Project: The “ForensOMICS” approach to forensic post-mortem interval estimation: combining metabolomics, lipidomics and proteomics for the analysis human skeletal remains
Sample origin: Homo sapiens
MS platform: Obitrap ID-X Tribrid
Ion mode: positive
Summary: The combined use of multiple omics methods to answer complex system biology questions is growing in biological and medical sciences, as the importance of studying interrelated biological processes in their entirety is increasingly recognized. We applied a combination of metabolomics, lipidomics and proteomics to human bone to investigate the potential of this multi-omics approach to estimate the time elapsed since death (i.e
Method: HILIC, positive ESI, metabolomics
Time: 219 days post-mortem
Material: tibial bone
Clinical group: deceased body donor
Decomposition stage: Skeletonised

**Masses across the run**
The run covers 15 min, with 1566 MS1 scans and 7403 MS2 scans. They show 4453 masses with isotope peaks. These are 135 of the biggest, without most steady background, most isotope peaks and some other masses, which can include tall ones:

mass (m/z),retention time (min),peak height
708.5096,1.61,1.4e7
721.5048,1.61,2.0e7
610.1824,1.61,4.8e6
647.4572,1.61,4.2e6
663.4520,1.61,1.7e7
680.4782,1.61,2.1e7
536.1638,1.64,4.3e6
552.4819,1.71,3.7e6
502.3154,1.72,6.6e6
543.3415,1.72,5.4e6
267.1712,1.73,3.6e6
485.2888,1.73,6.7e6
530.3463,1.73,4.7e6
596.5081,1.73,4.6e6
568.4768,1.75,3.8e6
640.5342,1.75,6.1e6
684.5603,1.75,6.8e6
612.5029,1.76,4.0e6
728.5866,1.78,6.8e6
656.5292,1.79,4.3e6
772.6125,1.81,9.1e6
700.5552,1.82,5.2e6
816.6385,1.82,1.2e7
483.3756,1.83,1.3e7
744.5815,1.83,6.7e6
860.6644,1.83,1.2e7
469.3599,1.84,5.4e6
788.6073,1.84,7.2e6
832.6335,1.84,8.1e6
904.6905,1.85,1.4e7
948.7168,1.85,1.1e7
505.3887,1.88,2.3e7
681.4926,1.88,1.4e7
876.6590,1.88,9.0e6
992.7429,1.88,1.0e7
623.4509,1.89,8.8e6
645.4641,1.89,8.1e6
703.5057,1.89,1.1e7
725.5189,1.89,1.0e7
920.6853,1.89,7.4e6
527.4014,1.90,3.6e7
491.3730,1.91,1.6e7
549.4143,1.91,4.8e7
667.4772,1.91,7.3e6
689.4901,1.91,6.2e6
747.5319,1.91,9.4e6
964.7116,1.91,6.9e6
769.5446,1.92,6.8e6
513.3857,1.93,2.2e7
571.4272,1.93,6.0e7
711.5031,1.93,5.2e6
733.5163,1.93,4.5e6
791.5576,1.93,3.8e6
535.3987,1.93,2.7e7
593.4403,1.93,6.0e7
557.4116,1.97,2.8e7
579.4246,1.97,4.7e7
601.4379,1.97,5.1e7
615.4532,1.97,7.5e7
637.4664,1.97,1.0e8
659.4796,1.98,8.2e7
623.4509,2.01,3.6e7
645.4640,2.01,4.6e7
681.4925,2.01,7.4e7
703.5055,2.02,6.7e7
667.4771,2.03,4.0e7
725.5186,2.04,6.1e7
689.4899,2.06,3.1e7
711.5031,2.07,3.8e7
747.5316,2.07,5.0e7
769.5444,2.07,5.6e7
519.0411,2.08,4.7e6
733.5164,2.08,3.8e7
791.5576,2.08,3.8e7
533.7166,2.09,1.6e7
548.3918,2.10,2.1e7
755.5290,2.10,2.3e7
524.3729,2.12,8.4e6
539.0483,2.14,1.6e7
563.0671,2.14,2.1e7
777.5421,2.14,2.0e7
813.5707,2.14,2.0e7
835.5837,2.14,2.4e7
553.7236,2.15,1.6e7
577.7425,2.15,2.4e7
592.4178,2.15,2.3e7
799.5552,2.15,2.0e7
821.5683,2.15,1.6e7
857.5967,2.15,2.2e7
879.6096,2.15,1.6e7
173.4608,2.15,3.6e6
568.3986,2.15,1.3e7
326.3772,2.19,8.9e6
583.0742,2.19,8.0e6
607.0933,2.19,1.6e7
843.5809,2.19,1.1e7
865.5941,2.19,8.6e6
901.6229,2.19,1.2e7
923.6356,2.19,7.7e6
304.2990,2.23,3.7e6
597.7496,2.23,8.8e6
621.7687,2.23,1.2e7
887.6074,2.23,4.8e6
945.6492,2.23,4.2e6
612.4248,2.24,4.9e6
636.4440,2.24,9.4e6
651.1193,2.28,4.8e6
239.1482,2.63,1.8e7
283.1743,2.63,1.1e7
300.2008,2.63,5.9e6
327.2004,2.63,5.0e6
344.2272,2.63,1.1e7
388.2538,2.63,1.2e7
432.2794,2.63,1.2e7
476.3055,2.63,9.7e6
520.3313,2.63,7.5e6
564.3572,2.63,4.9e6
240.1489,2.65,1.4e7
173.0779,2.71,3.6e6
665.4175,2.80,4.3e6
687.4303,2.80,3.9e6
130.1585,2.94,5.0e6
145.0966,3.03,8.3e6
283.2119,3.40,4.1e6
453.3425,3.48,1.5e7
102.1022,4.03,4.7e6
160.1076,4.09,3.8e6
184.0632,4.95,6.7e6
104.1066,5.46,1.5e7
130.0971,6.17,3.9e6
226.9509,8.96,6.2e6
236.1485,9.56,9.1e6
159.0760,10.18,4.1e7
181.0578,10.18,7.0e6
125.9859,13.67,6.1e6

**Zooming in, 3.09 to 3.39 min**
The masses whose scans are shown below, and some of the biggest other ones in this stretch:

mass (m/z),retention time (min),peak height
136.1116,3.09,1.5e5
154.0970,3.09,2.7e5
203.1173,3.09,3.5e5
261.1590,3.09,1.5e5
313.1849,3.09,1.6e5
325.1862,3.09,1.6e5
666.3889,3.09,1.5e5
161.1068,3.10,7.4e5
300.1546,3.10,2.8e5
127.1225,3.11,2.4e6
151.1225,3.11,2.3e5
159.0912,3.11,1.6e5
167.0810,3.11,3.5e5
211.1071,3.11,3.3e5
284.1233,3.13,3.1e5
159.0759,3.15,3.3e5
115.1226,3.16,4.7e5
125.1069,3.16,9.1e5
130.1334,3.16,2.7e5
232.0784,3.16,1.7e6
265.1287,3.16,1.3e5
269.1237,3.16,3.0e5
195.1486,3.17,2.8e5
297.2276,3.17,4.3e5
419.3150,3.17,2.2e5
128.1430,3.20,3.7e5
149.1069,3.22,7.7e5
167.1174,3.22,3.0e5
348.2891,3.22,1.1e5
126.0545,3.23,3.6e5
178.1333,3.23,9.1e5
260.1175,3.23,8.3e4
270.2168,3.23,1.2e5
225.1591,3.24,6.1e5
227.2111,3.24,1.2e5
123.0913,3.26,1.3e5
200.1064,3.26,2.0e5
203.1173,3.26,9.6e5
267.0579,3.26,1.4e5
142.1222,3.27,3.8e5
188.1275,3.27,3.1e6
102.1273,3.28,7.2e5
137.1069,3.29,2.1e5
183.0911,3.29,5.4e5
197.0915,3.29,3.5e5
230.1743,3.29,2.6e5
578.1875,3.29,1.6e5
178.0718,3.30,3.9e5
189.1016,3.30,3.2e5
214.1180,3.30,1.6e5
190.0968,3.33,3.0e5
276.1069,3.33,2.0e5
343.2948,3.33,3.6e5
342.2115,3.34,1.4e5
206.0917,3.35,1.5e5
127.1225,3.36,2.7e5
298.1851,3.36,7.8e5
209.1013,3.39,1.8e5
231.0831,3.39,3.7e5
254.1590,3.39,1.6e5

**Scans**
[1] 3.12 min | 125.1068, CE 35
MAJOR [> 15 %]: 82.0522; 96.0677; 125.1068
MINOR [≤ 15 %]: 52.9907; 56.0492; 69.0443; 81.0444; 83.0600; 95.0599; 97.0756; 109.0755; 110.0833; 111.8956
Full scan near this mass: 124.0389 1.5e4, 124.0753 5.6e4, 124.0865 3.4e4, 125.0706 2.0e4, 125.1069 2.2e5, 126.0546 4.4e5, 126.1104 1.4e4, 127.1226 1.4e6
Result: Composition C7H13N2+; not identified further.
Assigned peaks:
125.1068: precursor
109.0755: C6H9N2+ loss of CH4
97.0756: C5H9N2+ loss of C2H4
95.0599: C5H7N2+ loss of C2H6
83.0600: C4H7N2+ loss of C3H6
81.0444: C4H5N2+ loss of C3H8
69.0443: C3H5N2+ loss of C4H8
56.0492: C3H6N+ loss of C4H7N

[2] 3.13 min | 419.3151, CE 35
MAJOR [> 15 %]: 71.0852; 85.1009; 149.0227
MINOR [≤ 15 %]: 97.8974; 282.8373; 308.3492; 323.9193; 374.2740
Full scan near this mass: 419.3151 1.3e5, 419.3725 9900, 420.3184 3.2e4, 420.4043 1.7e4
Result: Likely formula C26H42O4 ([M+H]+, ion C26H43O4+). Class: Benzene and substituted derivatives.
Assigned peaks:
149.0227: C8H5O3+
85.1009: C6H13+
71.0852: C5H11+

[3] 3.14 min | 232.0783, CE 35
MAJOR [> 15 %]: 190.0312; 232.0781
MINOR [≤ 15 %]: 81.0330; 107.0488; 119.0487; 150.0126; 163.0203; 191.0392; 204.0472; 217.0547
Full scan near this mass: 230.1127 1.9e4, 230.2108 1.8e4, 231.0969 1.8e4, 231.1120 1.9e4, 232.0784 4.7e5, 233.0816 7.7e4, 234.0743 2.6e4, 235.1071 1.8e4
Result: Composition C13H14NOS+; not identified further.
Assigned peaks:
232.0781: precursor
204.0472: C11H10NOS+ loss of C2H4
191.0392: C10H9NOS+•
190.0312: C10H8NOS+ loss of C3H6
163.0203: C9H7OS+ loss of C4H7N
119.0487: C8H7O+
107.0488: C7H7O+
81.0330: C5H5O+

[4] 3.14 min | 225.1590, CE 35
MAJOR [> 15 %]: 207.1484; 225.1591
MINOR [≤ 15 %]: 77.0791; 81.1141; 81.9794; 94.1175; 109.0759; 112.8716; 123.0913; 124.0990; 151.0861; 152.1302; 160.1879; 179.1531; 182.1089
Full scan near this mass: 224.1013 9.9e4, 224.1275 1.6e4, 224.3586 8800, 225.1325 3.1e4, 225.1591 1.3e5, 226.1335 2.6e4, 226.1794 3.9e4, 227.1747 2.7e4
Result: Likely formula C12H20N2O2 ([M+H]+, ion C12H21N2O2+).
Assigned peaks:
225.1591: precursor
207.1484: C12H19N2O+ loss of H2O
179.1531: C11H19N2+ loss of CH2O2
151.0861: C8H11N2O+ loss of C4H10O
123.0913: C7H11N2+
109.0759: C6H9N2+

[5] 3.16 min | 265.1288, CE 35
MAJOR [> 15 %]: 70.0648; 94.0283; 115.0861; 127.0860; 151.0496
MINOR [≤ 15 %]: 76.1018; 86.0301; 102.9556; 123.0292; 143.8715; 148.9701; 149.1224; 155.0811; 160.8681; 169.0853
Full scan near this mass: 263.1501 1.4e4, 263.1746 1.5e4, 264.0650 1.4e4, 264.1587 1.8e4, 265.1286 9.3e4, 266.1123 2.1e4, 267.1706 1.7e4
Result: Likely formula C12H16N4O3 ([M+H]+, ion C12H17N4O3+). Class: Carboxylic acids and derivatives.
Assigned peaks:
169.0853: C9H13O3+ loss of C3H4N4
155.0811: C7H11N2O2+
151.0496: C7H7N2O2+
127.0860: C6H11N2O+
123.0292: C4H3N4O+
115.0861: C5H11N2O+
94.0283: C5H4NO+
70.0648: C4H8N+

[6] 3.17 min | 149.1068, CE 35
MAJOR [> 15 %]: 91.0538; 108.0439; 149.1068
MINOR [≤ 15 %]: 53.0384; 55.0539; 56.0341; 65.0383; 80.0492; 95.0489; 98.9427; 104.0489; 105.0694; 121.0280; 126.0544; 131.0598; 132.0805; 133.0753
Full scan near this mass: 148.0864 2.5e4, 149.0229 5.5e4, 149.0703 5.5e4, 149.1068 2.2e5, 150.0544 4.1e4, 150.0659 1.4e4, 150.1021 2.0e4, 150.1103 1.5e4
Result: Composition C9H13N2+; not identified further.
Assigned peaks:
149.1068: precursor
133.0753: C8H9N2+ loss of CH4
132.0805: C9H10N+ loss of NH3
105.0694: C8H9+ loss of CH4N2
91.0538: C7H7+ loss of C2H6N2
80.0492: C5H6N+ loss of C4H7N
65.0383: C5H5+ loss of C4H8N2
55.0539: C4H7+ loss of C5H6N2
Structure candidates for C9H12N2 [M+H]+, most likely first:
benzyl(ethyl)diazene, CCN=NCc1ccccc1 0.05
7-Methyl-1,2,3,4-tetrahydro-1,8-naphthyridine, Cc1ccc2c(n1)NCCC2 0.05
other 0.90

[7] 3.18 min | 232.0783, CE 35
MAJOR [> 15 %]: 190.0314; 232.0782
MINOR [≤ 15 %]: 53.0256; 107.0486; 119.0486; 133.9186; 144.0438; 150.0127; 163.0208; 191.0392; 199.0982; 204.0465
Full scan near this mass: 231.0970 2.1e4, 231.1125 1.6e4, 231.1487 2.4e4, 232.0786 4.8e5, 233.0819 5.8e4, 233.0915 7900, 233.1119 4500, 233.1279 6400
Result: Composition C13H14NOS+; not identified further.
Assigned peaks:
232.0782: precursor
204.0465: C11H10NOS+ loss of C2H4
191.0392: C10H9NOS+•
190.0314: C10H8NOS+ loss of C3H6
163.0208: C9H7OS+ loss of C4H7N
150.0127: C8H6OS+•
119.0486: C8H7O+
107.0486: C7H7O+

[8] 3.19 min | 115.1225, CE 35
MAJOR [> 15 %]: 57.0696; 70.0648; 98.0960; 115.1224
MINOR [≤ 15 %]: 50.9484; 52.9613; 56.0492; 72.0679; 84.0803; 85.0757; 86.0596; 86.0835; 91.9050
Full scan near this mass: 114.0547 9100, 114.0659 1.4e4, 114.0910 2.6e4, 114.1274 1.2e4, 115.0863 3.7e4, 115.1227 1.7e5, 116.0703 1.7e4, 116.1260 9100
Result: Likely formula C6H14N2 ([M+H]+, ion C6H15N2+).
Assigned peaks:
115.1224: precursor
98.0960: C6H12N+ loss of NH3
85.0757: C4H9N2+ loss of C2H6
84.0803: C5H10N+ loss of CH5N
70.0648: C4H8N+ loss of C2H7N
57.0696: C4H9+ loss of C2H6N2
56.0492: C3H6N+ loss of C3H9N
Structure candidates for C6H14N2 [M+H]+, most likely first:
hexan-2-ylidenehydrazine, CCCCC(C)=NN 0.10
N'-methylpentanimidamide, CCCCC(N)=NC 0.03
3-methylpentan-2-ylidenehydrazine, CCC(C)C(C)=NN 0.03
other 0.84

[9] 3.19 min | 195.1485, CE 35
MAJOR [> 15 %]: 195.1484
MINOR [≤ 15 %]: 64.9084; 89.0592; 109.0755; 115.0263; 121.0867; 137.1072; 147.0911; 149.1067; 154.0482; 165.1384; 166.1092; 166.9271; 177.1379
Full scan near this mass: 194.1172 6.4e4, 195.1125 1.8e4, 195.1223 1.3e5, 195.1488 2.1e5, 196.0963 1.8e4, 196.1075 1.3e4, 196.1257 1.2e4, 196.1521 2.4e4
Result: Composition C11H19N2O+; not identified further.
Assigned peaks:
195.1484: precursor
177.1379: C11H17N2+ loss of H2O
166.1092: C9H14N2O+•
165.1384: C10H17N2+ loss of CH2O
149.1067: C9H13N2+ loss of C2H6O
147.0911: C9H11N2+
137.1072: C8H13N2+ loss of C3H6O
109.0755: C6H9N2+ loss of C5H10O

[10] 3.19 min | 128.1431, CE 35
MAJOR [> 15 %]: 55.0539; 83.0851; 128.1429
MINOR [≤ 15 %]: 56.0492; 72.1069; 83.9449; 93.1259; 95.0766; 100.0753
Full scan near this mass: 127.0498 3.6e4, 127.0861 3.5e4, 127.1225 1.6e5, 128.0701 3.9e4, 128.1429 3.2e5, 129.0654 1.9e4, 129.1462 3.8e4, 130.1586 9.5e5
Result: Composition C8H18N+; not identified further.
Assigned peaks:
128.1429: precursor
83.0851: C6H11+ loss of C2H7N
55.0539: C4H7+ loss of C4H11N

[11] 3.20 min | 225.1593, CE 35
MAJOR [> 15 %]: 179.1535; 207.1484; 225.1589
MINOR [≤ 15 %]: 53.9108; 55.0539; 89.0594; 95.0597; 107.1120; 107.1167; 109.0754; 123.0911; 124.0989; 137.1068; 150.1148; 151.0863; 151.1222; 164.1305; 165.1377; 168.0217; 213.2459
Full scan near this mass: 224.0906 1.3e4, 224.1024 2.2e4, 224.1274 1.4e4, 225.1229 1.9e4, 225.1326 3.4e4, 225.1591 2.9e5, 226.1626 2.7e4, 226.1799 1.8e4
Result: Likely formula C12H20N2O2 ([M+H]+, ion C12H21N2O2+).
Assigned peaks:
225.1589: precursor
207.1484: C12H19N2O+ loss of H2O
179.1535: C11H19N2+ loss of CH2O2
165.1377: C10H17N2+ loss of C2H4O2
151.0863: C8H11N2O+ loss of C4H10O
137.1068: C8H13N2+ loss of C4H8O2
123.0911: C7H11N2+
109.0754: C6H9N2+
95.0597: C5H7N2+

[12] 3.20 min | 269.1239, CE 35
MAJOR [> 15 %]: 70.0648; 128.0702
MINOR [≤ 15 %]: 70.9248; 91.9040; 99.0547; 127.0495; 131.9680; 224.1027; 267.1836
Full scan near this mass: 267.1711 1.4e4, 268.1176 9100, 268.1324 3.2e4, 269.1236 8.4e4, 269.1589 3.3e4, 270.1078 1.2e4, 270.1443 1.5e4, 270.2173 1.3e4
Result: Likely formula C11H16N4O4 ([M+H]+, ion C11H17N4O4+).
Assigned peaks:
224.1027: C10H14N3O3+ loss of CH3NO
128.0702: C6H10NO2+
127.0495: C5H7N2O2+
99.0547: C4H7N2O+
70.0648: C4H8N+
Structure candidates for C11H16N4O4 [M+H]+, most likely first:
CN1CC(=O)N(CC(=O)N2CCCC2C(N)=O)C1=O (in silico) 0.16
other 0.84

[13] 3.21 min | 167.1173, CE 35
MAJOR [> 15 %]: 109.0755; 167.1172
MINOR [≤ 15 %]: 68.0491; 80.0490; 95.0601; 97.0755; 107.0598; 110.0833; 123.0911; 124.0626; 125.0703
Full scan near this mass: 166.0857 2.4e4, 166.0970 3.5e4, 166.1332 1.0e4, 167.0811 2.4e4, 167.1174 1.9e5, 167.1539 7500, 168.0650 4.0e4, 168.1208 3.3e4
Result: Likely formula C9H14N2O ([M+H]+, ion C9H15N2O+).
Assigned peaks:
167.1172: precursor
123.0911: C7H11N2+ loss of C2H4O
109.0755: C6H9N2+ loss of C3H6O
107.0598: C6H7N2+ loss of C3H8O
68.0491: C4H6N+ loss of C5H9NO

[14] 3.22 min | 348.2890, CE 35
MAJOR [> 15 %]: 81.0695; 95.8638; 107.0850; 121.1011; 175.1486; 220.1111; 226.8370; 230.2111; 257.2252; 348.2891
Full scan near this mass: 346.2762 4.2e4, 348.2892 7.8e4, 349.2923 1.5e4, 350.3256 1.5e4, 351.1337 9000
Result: Ion formula probably C22H38NO2+.
Assigned peaks:
348.2891: precursor
257.2252: C19H29+ loss of C3H9NO2
230.2111: C13H28NO2+
121.1011: C9H13+
107.0850: C8H11+
81.0695: C6H9+

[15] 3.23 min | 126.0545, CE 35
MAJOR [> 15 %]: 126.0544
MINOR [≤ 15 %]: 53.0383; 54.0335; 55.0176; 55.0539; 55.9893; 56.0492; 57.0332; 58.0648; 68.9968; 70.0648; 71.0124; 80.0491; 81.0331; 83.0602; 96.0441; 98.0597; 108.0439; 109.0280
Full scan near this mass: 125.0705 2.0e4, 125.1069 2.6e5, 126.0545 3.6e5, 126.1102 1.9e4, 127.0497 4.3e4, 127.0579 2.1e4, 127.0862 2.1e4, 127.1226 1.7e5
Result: Composition C6H8NO2+; not identified further.
Assigned peaks:
126.0544: precursor
109.0280: C6H5O2+ loss of NH3
108.0439: C6H6NO+ loss of H2O
98.0597: C5H8NO+ loss of CO
96.0441: C5H6NO+ loss of CH2O
81.0331: C5H5O+ loss of CH3NO
80.0491: C5H6N+ loss of CH2O2
71.0124: C3H3O2+ loss of C3H5N
70.0648: C4H8N+ loss of C2O2
68.9968: C3HO2+ loss of C3H7N
57.0332: C3H5O+ loss of C3H3NO
56.0492: C3H6N+ loss of C3H2O2
55.0539: C4H7+ loss of C2HNO2
55.0176: C3H3O+ loss of C3H5NO
54.0335: C3H4N+ loss of C3H4O2
53.0383: C4H5+ loss of C2H3NO2

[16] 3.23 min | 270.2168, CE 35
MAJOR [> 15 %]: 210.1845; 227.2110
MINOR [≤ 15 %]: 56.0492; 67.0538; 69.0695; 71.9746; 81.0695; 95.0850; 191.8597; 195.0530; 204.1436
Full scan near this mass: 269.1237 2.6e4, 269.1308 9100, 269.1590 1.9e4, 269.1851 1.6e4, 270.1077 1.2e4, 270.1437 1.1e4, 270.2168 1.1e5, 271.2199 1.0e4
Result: Composition C14H28N3O2+; not identified further.
Assigned peaks:
227.2110: C13H27N2O+ loss of HNCO
210.1845: C13H24NO+ loss of CH4N2O
95.0850: C7H11+
81.0695: C6H9+
67.0538: C5H7+
56.0492: C3H6N+

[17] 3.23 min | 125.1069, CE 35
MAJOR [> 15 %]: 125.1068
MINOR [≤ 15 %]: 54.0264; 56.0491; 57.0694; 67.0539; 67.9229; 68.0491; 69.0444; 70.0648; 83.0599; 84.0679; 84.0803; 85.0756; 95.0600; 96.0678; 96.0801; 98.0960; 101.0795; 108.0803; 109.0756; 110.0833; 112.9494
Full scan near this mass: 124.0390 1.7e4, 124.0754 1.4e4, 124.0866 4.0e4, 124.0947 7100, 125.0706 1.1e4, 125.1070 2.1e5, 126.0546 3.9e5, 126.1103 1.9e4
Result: Composition C7H13N2+; not identified further.
Assigned peaks:
125.1068: precursor
109.0756: C6H9N2+ loss of CH4
108.0803: C7H10N+ loss of NH3
98.0960: C6H12N+ loss of HCN
96.0801: C6H10N+ loss of CH3N
95.0600: C5H7N2+ loss of C2H6
85.0756: C4H9N2+ loss of C3H4
84.0803: C5H10N+ loss of C2H3N
83.0599: C4H7N2+ loss of C3H6
70.0648: C4H8N+ loss of C3H5N
69.0444: C3H5N2+ loss of C4H8
68.0491: C4H6N+ loss of C3H7N
67.0539: C5H7+ loss of C2H6N2
57.0694: C4H9+ loss of C3H4N2
56.0491: C3H6N+ loss of C4H7N

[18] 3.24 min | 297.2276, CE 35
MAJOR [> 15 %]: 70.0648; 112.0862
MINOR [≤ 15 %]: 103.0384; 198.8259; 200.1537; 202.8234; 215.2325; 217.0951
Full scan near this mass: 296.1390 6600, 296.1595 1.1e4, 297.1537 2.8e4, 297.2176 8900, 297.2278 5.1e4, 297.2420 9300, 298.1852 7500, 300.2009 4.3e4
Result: Formula candidates: C15H29N4O2+ 0.12.

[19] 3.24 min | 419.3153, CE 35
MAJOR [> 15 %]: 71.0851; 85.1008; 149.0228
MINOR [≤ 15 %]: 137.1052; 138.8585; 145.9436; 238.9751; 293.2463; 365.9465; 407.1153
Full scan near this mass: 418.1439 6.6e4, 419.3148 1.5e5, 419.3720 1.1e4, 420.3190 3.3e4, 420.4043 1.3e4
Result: Likely formula C26H42O4 ([M+H]+, ion C26H43O4+).
Assigned peaks:
293.2463: C19H33O2+
149.0228: C8H5O3+
85.1008: C6H13+
71.0851: C5H11+

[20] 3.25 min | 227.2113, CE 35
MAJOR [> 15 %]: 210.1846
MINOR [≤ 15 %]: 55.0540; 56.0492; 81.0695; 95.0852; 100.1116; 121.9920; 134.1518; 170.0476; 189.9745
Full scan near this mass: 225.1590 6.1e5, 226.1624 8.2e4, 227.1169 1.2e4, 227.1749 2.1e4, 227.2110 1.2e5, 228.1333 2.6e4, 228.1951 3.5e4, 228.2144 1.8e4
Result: Appears at about the same time as scan 16, whose fragments include this mass, so it may be a piece formed before the scan. Going by this scan only: Composition C13H27N2O+; not identified further.
Assigned peaks:
210.1846: C13H24NO+ loss of NH3
100.1116: C6H14N+
95.0852: C7H11+
81.0695: C6H9+
56.0492: C3H6N+
55.0540: C4H7+

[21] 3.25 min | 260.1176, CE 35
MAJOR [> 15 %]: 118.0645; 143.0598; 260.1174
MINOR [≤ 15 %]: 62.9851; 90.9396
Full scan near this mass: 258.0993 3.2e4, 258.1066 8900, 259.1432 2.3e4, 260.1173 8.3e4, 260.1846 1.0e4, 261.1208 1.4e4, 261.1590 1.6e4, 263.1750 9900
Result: Composition C17H14N3+; not identified further.
Assigned peaks:
260.1174: precursor
143.0598: C9H7N2+
118.0645: C8H8N+

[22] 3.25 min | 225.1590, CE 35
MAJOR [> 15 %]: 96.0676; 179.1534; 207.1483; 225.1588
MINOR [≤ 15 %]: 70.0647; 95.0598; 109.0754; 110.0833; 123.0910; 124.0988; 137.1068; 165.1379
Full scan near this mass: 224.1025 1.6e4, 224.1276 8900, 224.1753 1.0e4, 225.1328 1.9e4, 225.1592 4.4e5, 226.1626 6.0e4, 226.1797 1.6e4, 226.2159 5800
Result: Likely formula C12H20N2O2 ([M+H]+, ion C12H21N2O2+). Class: Fatty Acyls.
Assigned peaks:
225.1588: precursor
207.1483: C12H19N2O+ loss of H2O
179.1534: C11H19N2+ loss of CH2O2
123.0910: C7H11N2+
109.0754: C6H9N2+
95.0598: C5H7N2+
Structure candidates for C12H20N2O2 [M+H]+, most likely first:
8-(1-methylimidazol-2-yl)octanoic acid, Cn1ccnc1CCCCCCCC(=O)O 0.50
other 0.50

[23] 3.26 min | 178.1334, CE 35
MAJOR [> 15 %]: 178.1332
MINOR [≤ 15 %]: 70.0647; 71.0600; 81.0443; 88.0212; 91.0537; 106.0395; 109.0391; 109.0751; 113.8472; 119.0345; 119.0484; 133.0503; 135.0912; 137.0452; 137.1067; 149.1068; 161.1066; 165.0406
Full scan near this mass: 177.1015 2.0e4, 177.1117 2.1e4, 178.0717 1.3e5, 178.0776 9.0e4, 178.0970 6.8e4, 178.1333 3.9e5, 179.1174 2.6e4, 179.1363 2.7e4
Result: Ion formula probably C10H16N3+. A better scan would help confirm this.

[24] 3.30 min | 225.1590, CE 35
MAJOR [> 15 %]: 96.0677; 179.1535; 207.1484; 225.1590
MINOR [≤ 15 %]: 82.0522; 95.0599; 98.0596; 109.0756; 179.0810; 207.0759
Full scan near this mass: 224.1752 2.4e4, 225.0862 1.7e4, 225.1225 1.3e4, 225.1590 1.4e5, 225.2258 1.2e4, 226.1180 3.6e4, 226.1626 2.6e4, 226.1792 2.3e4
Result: Likely formula C12H20N2O2 ([M+H]+, ion C12H21N2O2+).
Assigned peaks:
225.1590: precursor
207.1484: C12H19N2O+ loss of H2O
179.1535: C11H19N2+ loss of CH2O2
109.0756: C6H9N2+
98.0596: C5H8NO+
95.0599: C5H7N2+
Structure candidates for C12H20N2O2 [M+H]+, most likely first:
8-(1-methylimidazol-2-yl)octanoic acid, Cn1ccnc1CCCCCCCC(=O)O 0.15
other 0.85

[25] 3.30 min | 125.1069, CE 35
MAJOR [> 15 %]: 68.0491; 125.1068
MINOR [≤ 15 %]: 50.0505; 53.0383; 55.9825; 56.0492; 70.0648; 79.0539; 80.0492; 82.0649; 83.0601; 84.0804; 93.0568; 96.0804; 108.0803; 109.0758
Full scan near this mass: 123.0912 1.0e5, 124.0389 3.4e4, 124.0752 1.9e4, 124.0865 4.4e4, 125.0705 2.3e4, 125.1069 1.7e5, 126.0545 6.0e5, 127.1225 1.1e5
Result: Composition C7H13N2+; not identified further.
Assigned peaks:
125.1068: precursor
109.0758: C6H9N2+ loss of CH4
108.0803: C7H10N+ loss of NH3
96.0804: C6H10N+ loss of CH3N
93.0568: C6H7N+•
84.0804: C5H10N+ loss of C2H3N
83.0601: C4H7N2+ loss of C3H6
82.0649: C5H8N+ loss of C2H5N
80.0492: C5H6N+ loss of C2H7N
79.0539: C6H7+ loss of CH6N2
70.0648: C4H8N+ loss of C3H5N
68.0491: C4H6N+ loss of C3H7N
56.0492: C3H6N+ loss of C4H7N
53.0383: C4H5+ loss of C3H8N2

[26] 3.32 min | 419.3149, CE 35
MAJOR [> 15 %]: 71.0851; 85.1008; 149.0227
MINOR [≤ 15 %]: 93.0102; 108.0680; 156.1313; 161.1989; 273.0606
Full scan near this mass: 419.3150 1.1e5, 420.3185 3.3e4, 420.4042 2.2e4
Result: Likely formula C26H42O4 ([M+H]+, ion C26H43O4+). Class: Benzene and substituted derivatives.
Assigned peaks:
149.0227: C8H5O3+
85.1008: C6H13+
71.0851: C5H11+

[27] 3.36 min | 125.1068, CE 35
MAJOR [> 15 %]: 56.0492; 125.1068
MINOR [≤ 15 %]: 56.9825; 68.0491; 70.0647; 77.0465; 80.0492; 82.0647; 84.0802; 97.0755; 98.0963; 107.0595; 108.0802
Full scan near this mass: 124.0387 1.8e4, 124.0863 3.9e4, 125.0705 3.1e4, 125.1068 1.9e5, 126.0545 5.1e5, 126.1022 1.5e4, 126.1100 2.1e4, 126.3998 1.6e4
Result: Composition C7H13N2+; not identified further.
Assigned peaks:
125.1068: precursor
108.0802: C7H10N+ loss of NH3
98.0963: C6H12N+ loss of HCN
97.0755: C5H9N2+ loss of C2H4
84.0802: C5H10N+ loss of C2H3N
82.0647: C5H8N+ loss of C2H5N
80.0492: C5H6N+ loss of C2H7N
70.0647: C4H8N+ loss of C3H5N
68.0491: C4H6N+ loss of C3H7N
56.0492: C3H6N+ loss of C4H7N

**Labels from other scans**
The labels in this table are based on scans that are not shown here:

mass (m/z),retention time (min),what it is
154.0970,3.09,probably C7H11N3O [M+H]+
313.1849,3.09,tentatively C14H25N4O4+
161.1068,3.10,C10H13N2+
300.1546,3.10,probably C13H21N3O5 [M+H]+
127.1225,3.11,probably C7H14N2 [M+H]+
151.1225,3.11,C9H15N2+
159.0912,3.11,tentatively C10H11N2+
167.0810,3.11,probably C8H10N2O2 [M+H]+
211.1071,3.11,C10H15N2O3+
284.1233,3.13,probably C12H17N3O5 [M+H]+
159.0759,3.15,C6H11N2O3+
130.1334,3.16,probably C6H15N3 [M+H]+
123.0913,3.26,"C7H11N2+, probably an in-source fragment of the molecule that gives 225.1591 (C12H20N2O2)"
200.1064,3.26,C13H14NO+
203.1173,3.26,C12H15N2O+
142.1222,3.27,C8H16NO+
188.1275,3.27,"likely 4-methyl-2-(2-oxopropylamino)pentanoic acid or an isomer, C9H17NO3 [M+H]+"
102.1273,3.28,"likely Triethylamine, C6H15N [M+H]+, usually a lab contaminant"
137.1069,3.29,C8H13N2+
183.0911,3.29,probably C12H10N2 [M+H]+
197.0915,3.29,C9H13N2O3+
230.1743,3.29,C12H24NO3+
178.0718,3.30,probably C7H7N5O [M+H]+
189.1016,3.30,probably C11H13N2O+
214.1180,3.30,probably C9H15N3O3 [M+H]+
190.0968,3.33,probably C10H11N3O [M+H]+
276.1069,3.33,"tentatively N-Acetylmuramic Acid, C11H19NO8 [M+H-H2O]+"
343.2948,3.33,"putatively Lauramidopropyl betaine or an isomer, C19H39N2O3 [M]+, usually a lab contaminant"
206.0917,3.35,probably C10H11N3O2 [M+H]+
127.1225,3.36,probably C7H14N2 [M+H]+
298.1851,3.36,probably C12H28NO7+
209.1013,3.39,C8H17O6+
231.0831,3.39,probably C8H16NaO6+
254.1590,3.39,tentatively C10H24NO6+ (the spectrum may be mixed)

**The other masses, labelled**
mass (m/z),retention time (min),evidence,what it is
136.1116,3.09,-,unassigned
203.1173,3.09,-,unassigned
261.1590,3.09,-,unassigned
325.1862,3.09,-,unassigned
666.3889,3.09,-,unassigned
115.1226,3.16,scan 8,probably C6H14N2 [M+H]+
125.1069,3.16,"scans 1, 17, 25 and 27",C7H13N2+
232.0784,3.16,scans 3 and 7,C13H14NOS+
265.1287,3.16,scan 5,probably C12H16N4O3 [M+H]+
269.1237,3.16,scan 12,probably C11H16N4O4 [M+H]+
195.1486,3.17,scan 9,C11H19N2O+
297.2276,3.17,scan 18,unassigned
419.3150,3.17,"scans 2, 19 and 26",probably C26H42O4 [M+H]+
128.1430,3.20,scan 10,C8H18N+
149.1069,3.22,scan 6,C9H13N2+
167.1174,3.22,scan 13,probably C9H14N2O [M+H]+
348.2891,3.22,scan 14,tentatively C22H38NO2+
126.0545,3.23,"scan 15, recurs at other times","C6H8NO2+ (perhaps background, or a peak's tail)"
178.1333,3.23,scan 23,tentatively C10H16N3+
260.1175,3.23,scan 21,C17H14N3+
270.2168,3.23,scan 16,C14H28N3O2+
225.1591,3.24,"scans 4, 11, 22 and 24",probably C12H20N2O2 [M+H]+
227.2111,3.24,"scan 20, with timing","C13H27N2O+, probably an in-source fragment of the molecule that gives 270.2168 (C14H28N3O2+)"
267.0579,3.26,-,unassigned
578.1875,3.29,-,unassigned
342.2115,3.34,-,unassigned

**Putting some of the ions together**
- At 3.24 min, 2 masses probably come from one molecule, C12H20N2O2: 225.1591 [M+H]+ and 123.0913 fragment.